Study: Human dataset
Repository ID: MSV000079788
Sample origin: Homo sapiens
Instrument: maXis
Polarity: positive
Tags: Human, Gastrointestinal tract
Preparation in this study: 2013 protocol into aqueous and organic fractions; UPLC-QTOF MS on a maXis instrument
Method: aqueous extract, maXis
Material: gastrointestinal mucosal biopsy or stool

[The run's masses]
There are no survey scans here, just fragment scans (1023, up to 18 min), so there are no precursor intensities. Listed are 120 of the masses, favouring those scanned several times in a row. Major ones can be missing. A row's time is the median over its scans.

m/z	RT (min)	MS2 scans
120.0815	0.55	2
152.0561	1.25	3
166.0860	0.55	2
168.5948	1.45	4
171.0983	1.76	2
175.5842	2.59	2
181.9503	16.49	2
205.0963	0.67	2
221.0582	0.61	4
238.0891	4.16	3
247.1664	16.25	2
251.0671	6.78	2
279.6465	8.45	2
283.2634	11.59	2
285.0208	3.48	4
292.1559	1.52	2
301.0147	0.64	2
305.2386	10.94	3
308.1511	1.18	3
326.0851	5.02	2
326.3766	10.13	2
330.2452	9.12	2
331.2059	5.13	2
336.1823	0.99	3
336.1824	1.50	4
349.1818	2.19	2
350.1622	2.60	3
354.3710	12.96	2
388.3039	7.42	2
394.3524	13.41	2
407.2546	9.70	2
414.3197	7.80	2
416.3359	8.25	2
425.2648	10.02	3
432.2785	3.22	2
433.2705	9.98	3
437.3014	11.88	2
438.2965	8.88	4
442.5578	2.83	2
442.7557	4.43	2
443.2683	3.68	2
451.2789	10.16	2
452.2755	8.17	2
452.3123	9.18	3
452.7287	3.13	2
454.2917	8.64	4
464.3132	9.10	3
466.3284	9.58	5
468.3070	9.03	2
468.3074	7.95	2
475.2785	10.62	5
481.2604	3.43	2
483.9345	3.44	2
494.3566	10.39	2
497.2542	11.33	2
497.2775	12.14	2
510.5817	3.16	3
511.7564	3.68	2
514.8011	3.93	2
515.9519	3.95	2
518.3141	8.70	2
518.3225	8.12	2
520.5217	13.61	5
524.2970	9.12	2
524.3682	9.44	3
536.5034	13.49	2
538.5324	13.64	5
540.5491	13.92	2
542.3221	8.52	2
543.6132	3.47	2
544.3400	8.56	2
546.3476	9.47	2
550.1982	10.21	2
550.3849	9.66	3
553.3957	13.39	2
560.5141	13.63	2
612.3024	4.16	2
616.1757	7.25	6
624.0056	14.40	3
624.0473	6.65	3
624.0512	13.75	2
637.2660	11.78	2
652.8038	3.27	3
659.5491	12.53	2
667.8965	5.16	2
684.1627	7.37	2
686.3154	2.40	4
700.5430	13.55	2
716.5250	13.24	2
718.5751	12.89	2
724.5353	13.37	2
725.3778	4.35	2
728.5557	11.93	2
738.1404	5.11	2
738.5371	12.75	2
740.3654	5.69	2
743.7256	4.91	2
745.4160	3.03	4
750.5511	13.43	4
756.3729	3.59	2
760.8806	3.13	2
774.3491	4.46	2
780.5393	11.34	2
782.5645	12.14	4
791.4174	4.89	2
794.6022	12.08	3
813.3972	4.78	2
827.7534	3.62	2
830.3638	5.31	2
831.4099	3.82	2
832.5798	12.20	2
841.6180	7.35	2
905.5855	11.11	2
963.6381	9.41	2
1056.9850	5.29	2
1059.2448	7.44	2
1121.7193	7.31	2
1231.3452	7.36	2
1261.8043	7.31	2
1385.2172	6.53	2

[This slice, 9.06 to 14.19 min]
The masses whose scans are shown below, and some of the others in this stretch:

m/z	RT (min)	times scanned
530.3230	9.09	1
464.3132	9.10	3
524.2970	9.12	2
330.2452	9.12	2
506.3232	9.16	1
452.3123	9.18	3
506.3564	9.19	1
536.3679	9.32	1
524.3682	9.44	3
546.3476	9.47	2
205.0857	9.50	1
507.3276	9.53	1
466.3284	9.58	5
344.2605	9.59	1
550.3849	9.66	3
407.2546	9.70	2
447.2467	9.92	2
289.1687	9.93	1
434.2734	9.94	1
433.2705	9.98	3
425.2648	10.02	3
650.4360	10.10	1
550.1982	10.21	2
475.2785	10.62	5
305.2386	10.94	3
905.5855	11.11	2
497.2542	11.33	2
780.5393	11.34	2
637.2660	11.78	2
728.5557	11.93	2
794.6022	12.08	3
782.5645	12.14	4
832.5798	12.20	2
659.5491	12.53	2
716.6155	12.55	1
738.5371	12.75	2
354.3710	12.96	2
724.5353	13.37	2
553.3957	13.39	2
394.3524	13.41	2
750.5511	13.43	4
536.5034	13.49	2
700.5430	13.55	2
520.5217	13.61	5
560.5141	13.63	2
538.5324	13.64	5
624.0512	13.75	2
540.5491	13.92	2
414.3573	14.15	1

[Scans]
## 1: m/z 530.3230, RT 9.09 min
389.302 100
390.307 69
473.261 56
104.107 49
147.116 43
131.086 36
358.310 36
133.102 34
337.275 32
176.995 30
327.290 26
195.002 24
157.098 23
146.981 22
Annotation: Likely formula C27H48NO7P ([M+H]+, ion C27H49NO7P+). Class: Glycerophospholipids.
Peaks:
- 389.302: C25H41O3+
- 358.310: C24H40NO+
- 176.995: C5H6O5P+
- 147.116: C11H15+
- 133.102: C10H13+
- 104.107: C5H14NO+

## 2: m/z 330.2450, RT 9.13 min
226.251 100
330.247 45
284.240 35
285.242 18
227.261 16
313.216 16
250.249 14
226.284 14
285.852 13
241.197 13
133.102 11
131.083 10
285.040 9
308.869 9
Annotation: Best ion formula, uncertain: C18H36NO2S+.
Peaks:
- 330.247: C18H36NO2S+ (precursor)
- 284.240: C17H34NS+ (CH2O2 lost)
- 241.197: C15H29S+ (C3H7NO2 lost)
- 226.251: C15H32N+
- 133.102: C10H13+

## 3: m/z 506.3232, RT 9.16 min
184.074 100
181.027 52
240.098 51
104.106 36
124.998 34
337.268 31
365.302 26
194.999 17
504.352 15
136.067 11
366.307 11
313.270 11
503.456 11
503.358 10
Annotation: Best ion formula, uncertain: C25H49NO7P+. Class: Glycerophospholipids.
Peaks:
- 365.302: C23H41O3+
- 240.098: C8H19NO5P+
- 184.074: C5H15NO4P+
- 181.027: C5H10O5P+
- 104.106: C5H14NO+

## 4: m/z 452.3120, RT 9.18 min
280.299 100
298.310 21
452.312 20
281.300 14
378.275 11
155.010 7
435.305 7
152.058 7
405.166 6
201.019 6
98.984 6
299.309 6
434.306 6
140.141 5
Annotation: Likely the lipid LPE O-17:1 (C22H46NO6P, [M+H]+).
Peaks:
- 452.312: C22H47NO6P+ (precursor)
- 378.275: C19H41NO4P+ (C3H6O2 lost)
- 298.310: C19H40NO+
- 280.299: C19H38N+
- 155.010: C3H8O5P+
- 98.984: H4O4P+

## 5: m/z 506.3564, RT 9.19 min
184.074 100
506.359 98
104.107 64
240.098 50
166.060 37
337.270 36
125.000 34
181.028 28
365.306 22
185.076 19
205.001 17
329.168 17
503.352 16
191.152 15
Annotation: Best ion formula, uncertain: C26H53NO6P+.

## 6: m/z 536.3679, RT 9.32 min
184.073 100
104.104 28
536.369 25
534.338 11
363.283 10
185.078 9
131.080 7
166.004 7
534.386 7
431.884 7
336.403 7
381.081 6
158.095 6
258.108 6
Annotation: Likely the lipid LPC 19:1 (C27H54NO7P, [M+H]+).
Peaks:
- 536.369: C27H55NO7P+ (precursor)
- 258.108: C8H21NO6P+
- 184.073: C5H15NO4P+
- 158.095: C11H12N+

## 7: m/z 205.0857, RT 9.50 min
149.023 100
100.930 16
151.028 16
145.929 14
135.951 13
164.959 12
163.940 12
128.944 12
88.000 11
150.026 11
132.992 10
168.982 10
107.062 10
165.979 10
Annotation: Best ion formula, uncertain: C12H13O3+. Much of the strong signal is not assigned to this ion.

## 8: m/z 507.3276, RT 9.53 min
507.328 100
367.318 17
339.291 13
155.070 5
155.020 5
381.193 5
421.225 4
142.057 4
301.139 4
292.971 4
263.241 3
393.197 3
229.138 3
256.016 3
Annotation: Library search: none. Formula: undetermined.

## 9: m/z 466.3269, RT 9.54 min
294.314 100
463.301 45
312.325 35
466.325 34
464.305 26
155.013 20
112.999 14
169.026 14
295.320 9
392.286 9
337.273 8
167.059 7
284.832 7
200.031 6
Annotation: Likely formula C23H48NO6P ([M+H]+, ion C23H49NO6P+). Class: Glycerophospholipids.
Peaks:
- 466.325: C23H49NO6P+ (precursor)
- 337.273: C21H37O3+
- 312.325: C20H42NO+
- 294.314: C20H40N+
- 200.031: C4H11NO6P+
- 169.026: C4H10O5P+
- 112.999: CH6O4P+

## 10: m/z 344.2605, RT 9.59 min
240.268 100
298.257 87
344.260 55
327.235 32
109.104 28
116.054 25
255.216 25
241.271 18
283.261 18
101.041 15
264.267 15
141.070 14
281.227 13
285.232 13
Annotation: Best ion formula, uncertain: C19H38NO2S+.
Peaks:
- 344.260: C19H38NO2S+ (precursor)
- 327.235: C19H35O2S+ (NH3 lost)
- 298.257: C18H36NS+ (CH2O2 lost)
- 283.261: C18H35O2+ (CH3NS lost)
- 281.227: C18H33S+ (CH5NO2 lost)
- 264.267: C18H34N+ (CH4O2S lost)
- 240.268: C16H34N+
- 101.041: C5H9S+

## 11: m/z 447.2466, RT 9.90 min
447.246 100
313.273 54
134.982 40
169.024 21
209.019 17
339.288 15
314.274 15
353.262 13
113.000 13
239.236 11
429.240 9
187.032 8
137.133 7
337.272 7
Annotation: Best ion formula, uncertain: C20H41NaO7P+.
Peaks:
- 447.246: C20H41NaO7P+ (precursor)
- 339.288: C19H40NaO3+
- 337.272: C19H38NaO3+
- 313.273: C19H37O3+
- 239.236: C16H31O+
- 134.982: CH5NaO4P+
Chance of each structure for C20H41O7P [M+Na]+:
- 0.23 CCCCCCCCCCCCCCCC(=O)OCC(O)COP(=O)(O)OC
- 0.03 (2-methoxy-3-phosphonooxypropyl) hexadecanoate, CCCCCCCCCCCCCCCC(=O)OCC(COP(=O)(O)O)OC
- 0.74 something else

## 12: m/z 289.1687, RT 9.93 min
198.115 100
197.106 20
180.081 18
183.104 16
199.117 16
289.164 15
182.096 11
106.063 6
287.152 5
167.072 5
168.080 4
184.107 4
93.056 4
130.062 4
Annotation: Tentatively DTPD, Cc1ccccc1Nc1ccc(Nc2ccccc2C)cc1 (C20H20N2, [M+H]+). Class: Benzene and substituted derivatives.
Peaks:
- 198.115: C13H14N2+•
- 197.106: C13H13N2+ (C7H8 lost)
- 183.104: C13H13N+•
- 182.096: C13H12N+
- 180.081: C13H10N+
- 168.080: C12H10N+
Chance of each structure for C20H20N2 [M+H]+:
- 0.65 DTPD, Cc1ccccc1Nc1ccc(Nc2ccccc2C)cc1
- 0.08 1-N,4-N-bis(4-methylphenyl)benzene-1,4-diamine, Cc1ccc(Nc2ccc(Nc3ccc(C)cc3)cc2)cc1
- 0.03 1-N,4-N-bis(3-methylphenyl)benzene-1,4-diamine, Cc1cccc(Nc2ccc(Nc3cccc(C)c3)cc2)c1
- 0.24 something else

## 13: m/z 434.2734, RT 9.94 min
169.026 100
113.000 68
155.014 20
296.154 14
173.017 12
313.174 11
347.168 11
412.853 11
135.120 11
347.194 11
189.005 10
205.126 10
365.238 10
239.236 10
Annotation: Best ion formula, uncertain: C22H42O6P+. The selected precursor is its M+1 isotope peak.

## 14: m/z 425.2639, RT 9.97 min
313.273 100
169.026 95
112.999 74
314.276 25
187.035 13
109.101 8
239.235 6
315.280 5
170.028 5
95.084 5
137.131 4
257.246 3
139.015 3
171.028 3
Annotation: [M+H]+ of C20H41O7P; a weak lead is CCCCCCCCCCCCCCCC(=O)OCC(O)COP(=O)(O)OC or something close to it. Class: Glycerophospholipids.
Peaks:
- 313.273: C19H37O3+
- 239.235: C16H31O+
- 187.035: C4H12O6P+
- 169.026: C4H10O5P+
- 112.999: CH6O4P+
- 109.101: C8H13+

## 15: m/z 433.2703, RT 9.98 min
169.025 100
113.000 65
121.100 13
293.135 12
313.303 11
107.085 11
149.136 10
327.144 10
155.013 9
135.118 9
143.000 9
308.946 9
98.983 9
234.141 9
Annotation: Best ion formula, uncertain: C22H42O6P+.
Peaks:
- 169.025: C4H10O5P+
- 121.100: C9H13+
- 113.000: CH6O4P+
- 107.085: C8H11+
- 98.983: H4O4P+
Chance of each structure for C22H41O6P [M+H]+:
- 0.16 CCCCCCCCC=CCCCCCCCC(=O)OCC1COP(=O)(OC)O1
- 0.04 CCCCCCCCC=CCCCCCCCC(=O)OC1COP(=O)(O)CC1O
- 0.80 something else

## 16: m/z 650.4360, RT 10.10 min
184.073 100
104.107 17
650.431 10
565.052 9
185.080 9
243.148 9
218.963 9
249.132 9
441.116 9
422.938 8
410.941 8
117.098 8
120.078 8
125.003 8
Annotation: A weak lead: PC 25:1;O, C33H64NO9P, [M+H]+.
Peaks:
- 650.431: C33H65NO9P+ (precursor)
- 249.132: C11H21O6+
- 185.080: C9H13O4+
- 184.073: C5H15NO4P+
- 104.107: C5H14NO+

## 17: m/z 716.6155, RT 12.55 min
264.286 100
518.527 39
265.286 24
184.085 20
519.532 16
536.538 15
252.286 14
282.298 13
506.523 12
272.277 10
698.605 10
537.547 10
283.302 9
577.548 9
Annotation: Best ion formula, uncertain: C45H82NO5+. Much of the strong signal is not assigned to this ion.

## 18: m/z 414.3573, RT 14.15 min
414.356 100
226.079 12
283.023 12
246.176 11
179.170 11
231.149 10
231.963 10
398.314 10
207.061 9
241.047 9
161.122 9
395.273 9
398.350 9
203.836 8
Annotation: Best ion formula, uncertain: C24H48NO4+.

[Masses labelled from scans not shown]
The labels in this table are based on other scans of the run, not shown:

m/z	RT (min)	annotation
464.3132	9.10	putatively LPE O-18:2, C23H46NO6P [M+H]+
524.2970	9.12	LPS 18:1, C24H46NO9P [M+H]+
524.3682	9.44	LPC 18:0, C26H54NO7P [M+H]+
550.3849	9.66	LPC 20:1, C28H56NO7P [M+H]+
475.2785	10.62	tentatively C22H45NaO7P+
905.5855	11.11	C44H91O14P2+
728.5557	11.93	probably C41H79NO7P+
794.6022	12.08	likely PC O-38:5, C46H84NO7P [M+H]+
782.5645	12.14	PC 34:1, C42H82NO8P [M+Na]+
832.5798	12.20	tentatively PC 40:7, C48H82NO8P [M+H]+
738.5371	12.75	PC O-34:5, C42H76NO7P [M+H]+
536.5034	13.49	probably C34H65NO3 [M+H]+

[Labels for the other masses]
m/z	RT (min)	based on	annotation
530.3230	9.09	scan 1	probably C27H48NO7P [M+H]+
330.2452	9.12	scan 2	tentatively C18H36NO2S+
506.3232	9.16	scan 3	tentatively C25H49NO7P+
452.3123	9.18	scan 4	likely LPE O-17:1, C22H46NO6P [M+H]+
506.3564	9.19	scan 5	tentatively C26H53NO6P+
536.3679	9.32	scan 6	likely LPC 19:1, C27H54NO7P [M+H]+
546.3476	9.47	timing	probably [M+Na]+ of the molecule that gives 524.3682 (LPC 18:0)
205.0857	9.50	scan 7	tentatively C12H13O3+ (the spectrum may be mixed)
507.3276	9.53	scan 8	no label
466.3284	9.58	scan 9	probably C23H48NO6P [M+H]+
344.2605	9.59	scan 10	tentatively C19H38NO2S+
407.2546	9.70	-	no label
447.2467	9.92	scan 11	tentatively C20H41NaO7P+
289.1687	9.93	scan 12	tentatively DTPD, C20H20N2 [M+H]+, usually a lab contaminant
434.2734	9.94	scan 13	perhaps an isotope peak of C22H42O6P+
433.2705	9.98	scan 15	tentatively C22H42O6P+
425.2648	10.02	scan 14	tentatively CCCCCCCCCCCCCCCC(=O)OCC(O)COP(=O)(O)OC or an isomer, C20H41O7P [M+H]+
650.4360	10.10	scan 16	tentatively PC 25:1;O, C33H64NO9P [M+H]+
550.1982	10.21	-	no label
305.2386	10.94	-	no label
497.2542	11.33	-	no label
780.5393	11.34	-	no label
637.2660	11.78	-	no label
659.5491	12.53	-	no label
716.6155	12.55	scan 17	tentatively C45H82NO5+ (the spectrum may be mixed)
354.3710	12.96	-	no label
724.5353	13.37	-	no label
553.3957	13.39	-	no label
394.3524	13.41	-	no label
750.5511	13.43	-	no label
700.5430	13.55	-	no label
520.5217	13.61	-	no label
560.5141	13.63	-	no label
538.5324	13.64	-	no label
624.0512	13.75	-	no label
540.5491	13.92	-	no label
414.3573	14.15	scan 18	tentatively C24H48NO4+

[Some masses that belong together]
- At 9.44 min, 2 masses probably come from one molecule, LPC 18:0 (C26H54NO7P): 524.3682 [M+H]+ and 546.3476 [M+Na]+.